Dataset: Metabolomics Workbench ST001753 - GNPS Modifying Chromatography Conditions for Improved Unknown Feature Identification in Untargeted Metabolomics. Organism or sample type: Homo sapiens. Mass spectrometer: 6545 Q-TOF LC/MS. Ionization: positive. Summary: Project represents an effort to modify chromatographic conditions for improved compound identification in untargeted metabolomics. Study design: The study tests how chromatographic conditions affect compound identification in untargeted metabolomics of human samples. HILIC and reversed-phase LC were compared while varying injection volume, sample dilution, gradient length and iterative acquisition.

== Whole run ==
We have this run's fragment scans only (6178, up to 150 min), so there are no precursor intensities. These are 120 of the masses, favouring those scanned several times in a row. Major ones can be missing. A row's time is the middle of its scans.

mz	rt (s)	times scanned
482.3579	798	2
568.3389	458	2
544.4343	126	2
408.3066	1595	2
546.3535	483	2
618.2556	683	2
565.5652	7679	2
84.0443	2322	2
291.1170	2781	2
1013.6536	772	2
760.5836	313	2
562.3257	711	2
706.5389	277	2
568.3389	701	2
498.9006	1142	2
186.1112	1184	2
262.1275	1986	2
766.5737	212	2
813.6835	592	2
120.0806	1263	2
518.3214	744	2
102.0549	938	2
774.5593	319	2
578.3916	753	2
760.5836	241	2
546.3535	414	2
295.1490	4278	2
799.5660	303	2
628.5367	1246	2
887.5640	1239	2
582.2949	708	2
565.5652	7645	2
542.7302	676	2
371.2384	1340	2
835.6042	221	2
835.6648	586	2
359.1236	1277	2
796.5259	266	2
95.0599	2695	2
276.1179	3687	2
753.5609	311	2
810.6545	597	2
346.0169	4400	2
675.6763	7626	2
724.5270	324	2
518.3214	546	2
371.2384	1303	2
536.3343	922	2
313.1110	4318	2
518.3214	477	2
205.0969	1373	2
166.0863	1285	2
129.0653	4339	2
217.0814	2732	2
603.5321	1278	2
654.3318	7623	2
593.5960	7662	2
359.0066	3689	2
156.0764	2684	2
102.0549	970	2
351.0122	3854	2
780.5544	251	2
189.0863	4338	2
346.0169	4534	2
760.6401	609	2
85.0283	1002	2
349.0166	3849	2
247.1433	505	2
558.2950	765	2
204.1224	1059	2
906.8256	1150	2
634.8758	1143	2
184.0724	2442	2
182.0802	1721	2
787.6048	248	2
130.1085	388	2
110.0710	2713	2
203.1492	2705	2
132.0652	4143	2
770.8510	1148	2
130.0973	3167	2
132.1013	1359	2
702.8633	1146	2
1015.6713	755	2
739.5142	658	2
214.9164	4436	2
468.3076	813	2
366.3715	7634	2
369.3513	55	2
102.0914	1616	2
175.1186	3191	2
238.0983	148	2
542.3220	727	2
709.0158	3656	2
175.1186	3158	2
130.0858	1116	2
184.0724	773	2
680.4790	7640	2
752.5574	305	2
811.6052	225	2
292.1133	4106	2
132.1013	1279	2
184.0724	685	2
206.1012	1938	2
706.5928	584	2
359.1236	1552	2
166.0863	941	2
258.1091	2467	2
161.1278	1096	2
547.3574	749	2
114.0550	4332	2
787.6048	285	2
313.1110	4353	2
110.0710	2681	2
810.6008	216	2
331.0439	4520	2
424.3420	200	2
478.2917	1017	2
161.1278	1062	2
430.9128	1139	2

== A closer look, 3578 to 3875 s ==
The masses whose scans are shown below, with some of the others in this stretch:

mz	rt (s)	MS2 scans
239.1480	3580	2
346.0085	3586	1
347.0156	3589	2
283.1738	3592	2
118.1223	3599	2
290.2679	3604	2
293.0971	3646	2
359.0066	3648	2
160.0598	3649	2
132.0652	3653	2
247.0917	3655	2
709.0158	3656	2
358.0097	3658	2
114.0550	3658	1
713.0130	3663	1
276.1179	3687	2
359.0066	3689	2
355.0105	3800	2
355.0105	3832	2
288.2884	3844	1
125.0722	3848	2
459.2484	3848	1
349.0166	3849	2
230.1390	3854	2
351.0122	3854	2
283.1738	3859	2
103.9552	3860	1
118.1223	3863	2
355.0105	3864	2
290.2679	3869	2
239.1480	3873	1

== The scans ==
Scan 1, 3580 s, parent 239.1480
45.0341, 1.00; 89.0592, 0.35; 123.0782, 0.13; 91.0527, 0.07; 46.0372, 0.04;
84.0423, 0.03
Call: Tentatively pentaethylene glycol, OCCOCCOCCOCCOCCO (C10H22O6, [M+H]+).
Fragment ions: m/z 45.0341 C2H5O+; m/z 89.0592 C4H9O2+
Chance of each structure for C10H22O6 [M+H]+: pentaethylene glycol, OCCOCCOCCOCCOCCO (0.50); other (0.50)

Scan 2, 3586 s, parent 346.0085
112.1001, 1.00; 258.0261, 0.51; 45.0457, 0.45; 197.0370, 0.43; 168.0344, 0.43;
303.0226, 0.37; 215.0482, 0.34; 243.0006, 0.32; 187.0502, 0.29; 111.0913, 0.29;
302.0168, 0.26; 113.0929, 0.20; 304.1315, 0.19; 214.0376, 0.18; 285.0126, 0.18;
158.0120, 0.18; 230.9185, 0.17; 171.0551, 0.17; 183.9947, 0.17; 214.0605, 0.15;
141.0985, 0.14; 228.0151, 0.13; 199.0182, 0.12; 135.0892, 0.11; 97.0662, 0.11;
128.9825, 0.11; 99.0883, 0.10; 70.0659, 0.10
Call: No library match. No formula scored well. By mass alone: 111.0913 C6H11N2+, 70.0659 C4H8N+.

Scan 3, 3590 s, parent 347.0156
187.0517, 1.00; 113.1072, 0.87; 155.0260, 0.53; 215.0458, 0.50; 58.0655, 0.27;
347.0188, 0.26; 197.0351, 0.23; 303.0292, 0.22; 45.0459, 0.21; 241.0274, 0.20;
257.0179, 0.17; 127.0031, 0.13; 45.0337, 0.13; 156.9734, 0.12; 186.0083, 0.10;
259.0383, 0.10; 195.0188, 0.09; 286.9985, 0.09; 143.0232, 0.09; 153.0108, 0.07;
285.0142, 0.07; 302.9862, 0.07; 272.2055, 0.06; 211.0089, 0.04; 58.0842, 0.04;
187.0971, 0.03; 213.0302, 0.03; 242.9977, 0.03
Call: Best ion formula, uncertain: C12H7ClF3N4O3+. A better scan would help confirm this.

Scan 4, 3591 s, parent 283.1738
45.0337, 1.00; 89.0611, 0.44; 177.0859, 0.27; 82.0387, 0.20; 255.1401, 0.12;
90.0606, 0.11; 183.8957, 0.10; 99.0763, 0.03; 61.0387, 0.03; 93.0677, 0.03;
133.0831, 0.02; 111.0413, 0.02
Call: Best ion formula, uncertain: C12H27O7+. This spectrum alone may not be enough to confirm it.

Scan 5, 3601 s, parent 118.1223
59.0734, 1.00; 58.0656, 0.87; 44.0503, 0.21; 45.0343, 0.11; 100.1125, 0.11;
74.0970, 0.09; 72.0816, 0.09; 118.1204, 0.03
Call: [M+H]+ of C6H15NO, probably N,N-Diethylethanolamine, CCN(CC)CCO. Class: Organonitrogen compounds.
Fragment ions: m/z 44.0503 C2H6N+ (C4H10O lost); m/z 45.0343 C2H5O+ (C4H11N lost); m/z 58.0656 C3H8N+ (C3H8O lost); m/z 72.0816 C4H10N+ (C2H6O lost); m/z 74.0970 C4H12N+ (C2H4O lost); m/z 100.1125 C6H14N+ (H2O lost)
Chance of each structure for C6H15NO [M+H]+: N,N-Diethylethanolamine, CCN(CC)CCO (0.80); other (0.20)

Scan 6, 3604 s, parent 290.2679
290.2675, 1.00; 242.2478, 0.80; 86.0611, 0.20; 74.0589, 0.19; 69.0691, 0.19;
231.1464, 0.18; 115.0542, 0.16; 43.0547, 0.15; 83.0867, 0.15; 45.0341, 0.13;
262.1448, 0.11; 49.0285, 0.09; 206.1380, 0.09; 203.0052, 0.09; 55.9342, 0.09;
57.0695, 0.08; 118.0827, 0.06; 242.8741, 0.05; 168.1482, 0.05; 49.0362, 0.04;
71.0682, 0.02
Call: Ion C16H36NO3+, likely [M+H]+ of C16H35NO3; structure open.
Fragment ions: m/z 43.0547 C3H7+; m/z 45.0341 C2H5O+; m/z 49.0285 CH5O2+; m/z 57.0695 C4H9+; m/z 69.0691 C5H9+; m/z 242.2478 C15H32NO+ (CH4O2 lost); m/z 290.2675 precursor
Chance of each structure for C16H32O3 [M+NH4]+: hydroxyhexadecanoate, CCCCCCCCCCCCCCC(O)C(=O)O (0.13); 3-Hydroxyhexadecanoic acid, CCCCCCCCCCCCCC(O)CC(=O)O (0.03); other (0.84)

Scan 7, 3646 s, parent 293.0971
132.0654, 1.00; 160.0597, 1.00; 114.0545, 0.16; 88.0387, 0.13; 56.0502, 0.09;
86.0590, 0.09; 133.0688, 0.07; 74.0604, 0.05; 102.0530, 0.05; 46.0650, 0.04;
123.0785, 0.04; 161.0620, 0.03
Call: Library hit: EDTA; C10H16N2O8; [M+H]+; O=C(O)CN(CCN(CC(=O)O)CC(=O)O)CC(=O)O. Class: Organic acids and derivatives / Carboxylic acids and derivatives.
Fragment ions: m/z 56.0502 C3H6N+; m/z 74.0604 C3H8NO+; m/z 86.0590 C4H8NO+; m/z 88.0387 C3H6NO2+; m/z 114.0545 C5H8NO2+; m/z 132.0654 C5H10NO3+; m/z 160.0597 C6H10NO4+ (*CCN(CC(=O)O)CC(=O)O)

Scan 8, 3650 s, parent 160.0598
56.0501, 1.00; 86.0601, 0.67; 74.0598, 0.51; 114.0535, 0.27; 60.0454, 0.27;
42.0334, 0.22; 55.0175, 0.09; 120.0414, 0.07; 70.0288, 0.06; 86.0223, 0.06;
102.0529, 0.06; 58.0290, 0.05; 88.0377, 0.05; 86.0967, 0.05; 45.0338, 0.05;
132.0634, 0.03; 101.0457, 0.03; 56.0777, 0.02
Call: Ion formula C6H10NO4+; adduct and structure open. Class: Carboxylic acids and derivatives.
Fragment ions: m/z 42.0334 C2H4N+; m/z 45.0338 C2H5O+; m/z 55.0175 C3H3O+; m/z 56.0501 C3H6N+; m/z 58.0290 C2H4NO+; m/z 70.0288 C3H4NO+ (C3H6O3 lost); m/z 74.0598 C3H8NO+ (C3H2O3 lost); m/z 86.0601 C4H8NO+ (C2H2O3 lost)

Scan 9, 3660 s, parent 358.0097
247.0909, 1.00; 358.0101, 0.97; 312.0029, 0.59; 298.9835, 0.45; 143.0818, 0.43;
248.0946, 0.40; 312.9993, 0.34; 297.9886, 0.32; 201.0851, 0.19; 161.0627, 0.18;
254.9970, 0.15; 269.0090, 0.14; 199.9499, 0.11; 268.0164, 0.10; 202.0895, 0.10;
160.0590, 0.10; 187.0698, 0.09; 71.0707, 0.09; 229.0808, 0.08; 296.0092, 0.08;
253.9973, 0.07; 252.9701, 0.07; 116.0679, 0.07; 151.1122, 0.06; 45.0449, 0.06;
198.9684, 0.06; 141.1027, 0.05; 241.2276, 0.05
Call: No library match. No formula scored well. Losses from the precursor: C2H4O2 to 297.9886. By mass alone: 151.1122 C10H15O+, 141.1027 C7H13N2O+.

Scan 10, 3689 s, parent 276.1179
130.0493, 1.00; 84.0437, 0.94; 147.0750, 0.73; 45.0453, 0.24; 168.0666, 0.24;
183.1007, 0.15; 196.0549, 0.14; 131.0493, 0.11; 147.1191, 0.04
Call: Ion formula C10H18N3O6+; adduct and structure open. Class: Carboxylic acids and derivatives.
Fragment ions: m/z 84.0437 C4H6NO+; m/z 130.0493 C5H8NO3+; m/z 131.0493 C9H7O+; m/z 183.1007 C8H13N3O2+•; m/z 196.0549 C4H10N3O6+ (C6H8 lost)

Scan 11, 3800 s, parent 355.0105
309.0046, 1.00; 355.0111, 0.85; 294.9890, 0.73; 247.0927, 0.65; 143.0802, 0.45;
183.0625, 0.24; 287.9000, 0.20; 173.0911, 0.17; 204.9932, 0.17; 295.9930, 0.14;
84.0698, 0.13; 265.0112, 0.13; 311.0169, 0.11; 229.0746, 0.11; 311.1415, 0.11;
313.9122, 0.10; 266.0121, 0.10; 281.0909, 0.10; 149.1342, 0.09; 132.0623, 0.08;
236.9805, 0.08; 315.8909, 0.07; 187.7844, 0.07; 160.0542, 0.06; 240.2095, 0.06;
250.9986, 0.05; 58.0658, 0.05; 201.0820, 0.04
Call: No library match. No formula scored well. Losses from the precursor: CH2O2 to 309.0046, C2H4O2 to 294.9890.

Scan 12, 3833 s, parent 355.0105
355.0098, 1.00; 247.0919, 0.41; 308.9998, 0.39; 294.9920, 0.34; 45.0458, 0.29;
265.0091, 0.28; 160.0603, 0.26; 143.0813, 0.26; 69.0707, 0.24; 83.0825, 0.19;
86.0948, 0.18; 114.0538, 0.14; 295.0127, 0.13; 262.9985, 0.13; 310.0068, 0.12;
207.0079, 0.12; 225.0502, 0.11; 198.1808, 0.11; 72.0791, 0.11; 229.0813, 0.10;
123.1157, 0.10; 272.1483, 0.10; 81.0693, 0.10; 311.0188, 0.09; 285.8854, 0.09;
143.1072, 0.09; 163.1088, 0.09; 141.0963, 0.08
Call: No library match. No formula scored well. By mass alone: 143.1072 C8H15O2+, 143.0813 C6H11N2O2+, 81.0693 C6H9+, 69.0707 C5H9+.

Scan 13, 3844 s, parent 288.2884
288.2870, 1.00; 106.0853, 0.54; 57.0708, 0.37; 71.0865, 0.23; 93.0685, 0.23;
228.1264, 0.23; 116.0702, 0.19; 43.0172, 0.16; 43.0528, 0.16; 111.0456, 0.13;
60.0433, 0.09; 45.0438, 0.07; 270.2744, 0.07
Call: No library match. No formula scored well. By mass alone: 106.0853 C4H12NO2+, 60.0433 C2H6NO+, 57.0708 C4H9+, 43.0172 C2H3O+.

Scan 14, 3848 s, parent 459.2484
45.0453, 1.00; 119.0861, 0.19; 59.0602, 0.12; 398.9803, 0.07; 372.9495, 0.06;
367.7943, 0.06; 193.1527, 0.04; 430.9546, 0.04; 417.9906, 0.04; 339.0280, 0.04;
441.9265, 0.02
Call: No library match. Tentative formulas, best first: C25H35N2O6+ 0.10. By mass alone: 119.0861 C9H11+, 59.0602 C2H7N2+.

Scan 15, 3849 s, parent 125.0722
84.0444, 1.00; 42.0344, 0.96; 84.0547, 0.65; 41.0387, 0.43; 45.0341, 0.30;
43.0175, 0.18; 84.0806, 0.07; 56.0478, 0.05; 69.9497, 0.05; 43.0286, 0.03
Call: Best ion formula, uncertain: C6H9N2O+.
Fragment ions: m/z 41.0387 C3H5+ (C3H4N2O lost); m/z 42.0344 C2H4N+ (C4H5NO lost); m/z 43.0175 C2H3O+ (C4H6N2 lost); m/z 45.0341 C2H5O+ (C4H4N2 lost); m/z 84.0444 C4H6NO+ (C2H3N lost)

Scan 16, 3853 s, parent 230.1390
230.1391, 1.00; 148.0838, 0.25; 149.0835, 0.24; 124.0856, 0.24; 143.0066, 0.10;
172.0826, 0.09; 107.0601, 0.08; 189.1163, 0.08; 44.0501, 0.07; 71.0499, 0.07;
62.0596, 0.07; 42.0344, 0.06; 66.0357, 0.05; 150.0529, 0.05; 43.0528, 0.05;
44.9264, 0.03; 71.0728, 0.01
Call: Best ion formula, uncertain: C12H16N5+. This spectrum alone may not be enough to confirm it.

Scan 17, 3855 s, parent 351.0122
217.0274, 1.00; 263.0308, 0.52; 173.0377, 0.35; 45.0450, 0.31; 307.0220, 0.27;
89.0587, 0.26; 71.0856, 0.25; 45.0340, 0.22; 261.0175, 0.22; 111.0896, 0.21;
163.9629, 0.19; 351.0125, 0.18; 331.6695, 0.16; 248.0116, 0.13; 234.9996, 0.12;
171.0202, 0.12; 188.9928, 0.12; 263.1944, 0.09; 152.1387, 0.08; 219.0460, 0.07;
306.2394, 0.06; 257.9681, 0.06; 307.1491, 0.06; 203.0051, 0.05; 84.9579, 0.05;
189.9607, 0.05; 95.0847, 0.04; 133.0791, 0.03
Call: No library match. No formula scored well. Losses from the precursor: CO2 to 307.0220. By mass alone: 89.0587 C4H9O2+, 71.0856 C5H11+, 45.0340 C2H5O+. Commonly read as 89.0587 (polyethylene glycol unit), though other structures fit.

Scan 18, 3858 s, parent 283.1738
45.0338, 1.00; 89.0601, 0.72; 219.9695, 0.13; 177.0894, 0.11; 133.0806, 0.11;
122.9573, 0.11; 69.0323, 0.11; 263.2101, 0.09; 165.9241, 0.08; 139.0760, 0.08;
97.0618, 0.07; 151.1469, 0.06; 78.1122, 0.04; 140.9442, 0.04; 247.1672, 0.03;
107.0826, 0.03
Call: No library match. Tentative formulas, best first: C12H27O7+ 0.39. By mass alone: 139.0760 C8H11O2+, 89.0601 C4H9O2+, 45.0338 C2H5O+. Commonly read as 89.0601 (polyethylene glycol unit), though other structures fit.

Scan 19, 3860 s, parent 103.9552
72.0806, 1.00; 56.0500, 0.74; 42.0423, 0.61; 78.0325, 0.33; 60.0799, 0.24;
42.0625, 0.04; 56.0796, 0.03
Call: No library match. No formula scored well.

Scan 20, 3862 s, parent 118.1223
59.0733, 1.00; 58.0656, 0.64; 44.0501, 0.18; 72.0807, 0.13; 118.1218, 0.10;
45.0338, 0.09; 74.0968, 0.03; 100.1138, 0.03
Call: [M+H]+ of C6H15NO, probably N,N-Diethylethanolamine, CCN(CC)CCO. Class: Organonitrogen compounds.
Fragment ions: m/z 44.0501 C2H6N+ (C4H10O lost); m/z 45.0338 C2H5O+ (C4H11N lost); m/z 58.0656 C3H8N+ (C3H8O lost); m/z 72.0807 C4H10N+ (C2H6O lost); m/z 118.1218 precursor
Chance of each structure for C6H15NO [M+H]+: N,N-Diethylethanolamine, CCN(CC)CCO (0.80); other (0.20)

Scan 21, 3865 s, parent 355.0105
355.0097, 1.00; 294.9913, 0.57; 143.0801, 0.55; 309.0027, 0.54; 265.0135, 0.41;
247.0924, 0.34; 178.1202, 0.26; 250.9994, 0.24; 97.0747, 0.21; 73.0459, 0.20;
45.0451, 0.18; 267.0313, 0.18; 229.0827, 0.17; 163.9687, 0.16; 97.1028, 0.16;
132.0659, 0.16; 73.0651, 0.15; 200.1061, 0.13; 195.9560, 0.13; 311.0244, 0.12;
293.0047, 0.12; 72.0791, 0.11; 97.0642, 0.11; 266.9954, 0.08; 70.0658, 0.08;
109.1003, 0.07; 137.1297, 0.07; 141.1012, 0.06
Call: Best ion formula, uncertain: C15H10ClF2N2O2S+.

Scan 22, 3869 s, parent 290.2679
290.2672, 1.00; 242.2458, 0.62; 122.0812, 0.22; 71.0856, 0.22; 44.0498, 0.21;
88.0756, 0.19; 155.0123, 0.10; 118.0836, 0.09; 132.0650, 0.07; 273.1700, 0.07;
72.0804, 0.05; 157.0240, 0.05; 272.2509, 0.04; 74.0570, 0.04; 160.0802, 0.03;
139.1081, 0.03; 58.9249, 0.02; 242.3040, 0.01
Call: Best ion formula, uncertain: C16H36NO3+. A better scan would help confirm this.

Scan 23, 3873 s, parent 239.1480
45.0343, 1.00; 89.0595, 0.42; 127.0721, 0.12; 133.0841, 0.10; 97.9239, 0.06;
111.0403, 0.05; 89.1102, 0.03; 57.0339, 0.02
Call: Tentatively pentaethylene glycol, OCCOCCOCCOCCOCCO (C10H22O6, [M+H]+). Class: Organooxygen compounds.
Fragment ions: m/z 45.0343 C2H5O+; m/z 89.0595 C4H9O2+
Chance of each structure for C10H22O6 [M+H]+: pentaethylene glycol, OCCOCCOCCOCCOCCO (0.65); other (0.35)

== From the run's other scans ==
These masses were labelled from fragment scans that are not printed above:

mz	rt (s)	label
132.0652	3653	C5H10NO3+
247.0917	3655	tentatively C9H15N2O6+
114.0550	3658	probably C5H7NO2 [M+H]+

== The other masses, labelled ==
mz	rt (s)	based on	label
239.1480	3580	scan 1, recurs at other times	tentatively pentaethylene glycol, C10H22O6 [M+H]+, usually a lab contaminant (perhaps background, or a peak's tail)
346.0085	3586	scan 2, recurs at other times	no label (perhaps background, or a peak's tail)
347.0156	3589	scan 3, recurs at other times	tentatively C12H7ClF3N4O3+ (perhaps background, or a peak's tail)
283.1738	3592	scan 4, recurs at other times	tentatively C12H27O7+ (perhaps background, or a peak's tail)
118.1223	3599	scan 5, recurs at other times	likely N,N-Diethylethanolamine, C6H15NO [M+H]+, usually a lab contaminant (perhaps background, or a peak's tail)
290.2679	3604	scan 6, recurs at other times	probably C16H35NO3 [M+H]+ (perhaps background, or a peak's tail)
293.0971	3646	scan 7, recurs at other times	putatively EDTA, C10H16N2O8 [M+H]+, usually a lab contaminant (perhaps background, or a peak's tail)
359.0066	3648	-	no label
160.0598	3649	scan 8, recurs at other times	C6H10NO4+ (perhaps background, or a peak's tail)
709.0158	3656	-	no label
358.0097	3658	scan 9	no label
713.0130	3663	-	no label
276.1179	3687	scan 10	C10H18N3O6+
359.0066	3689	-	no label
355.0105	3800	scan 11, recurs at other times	no label (perhaps background, or a peak's tail)
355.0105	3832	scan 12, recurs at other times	no label (perhaps background, or a peak's tail)
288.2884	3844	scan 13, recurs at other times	no label (perhaps background, or a peak's tail)
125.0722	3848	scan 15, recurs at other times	tentatively C6H9N2O+ (perhaps background, or a peak's tail)
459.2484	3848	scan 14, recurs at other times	no label (perhaps background, or a peak's tail)
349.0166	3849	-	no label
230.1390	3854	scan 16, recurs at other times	tentatively C12H16N5+ (perhaps background, or a peak's tail)
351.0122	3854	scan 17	no label
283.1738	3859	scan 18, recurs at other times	no label (perhaps background, or a peak's tail)
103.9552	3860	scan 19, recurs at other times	no label (perhaps background, or a peak's tail)
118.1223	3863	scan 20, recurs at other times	likely N,N-Diethylethanolamine, C6H15NO [M+H]+, usually a lab contaminant (perhaps background, or a peak's tail)
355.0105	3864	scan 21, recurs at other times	tentatively C15H10ClF2N2O2S+ (perhaps background, or a peak's tail)
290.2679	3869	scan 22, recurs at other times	tentatively C16H36NO3+ (perhaps background, or a peak's tail)
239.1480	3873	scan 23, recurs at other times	tentatively pentaethylene glycol, C10H22O6 [M+H]+, usually a lab contaminant (perhaps background, or a peak's tail)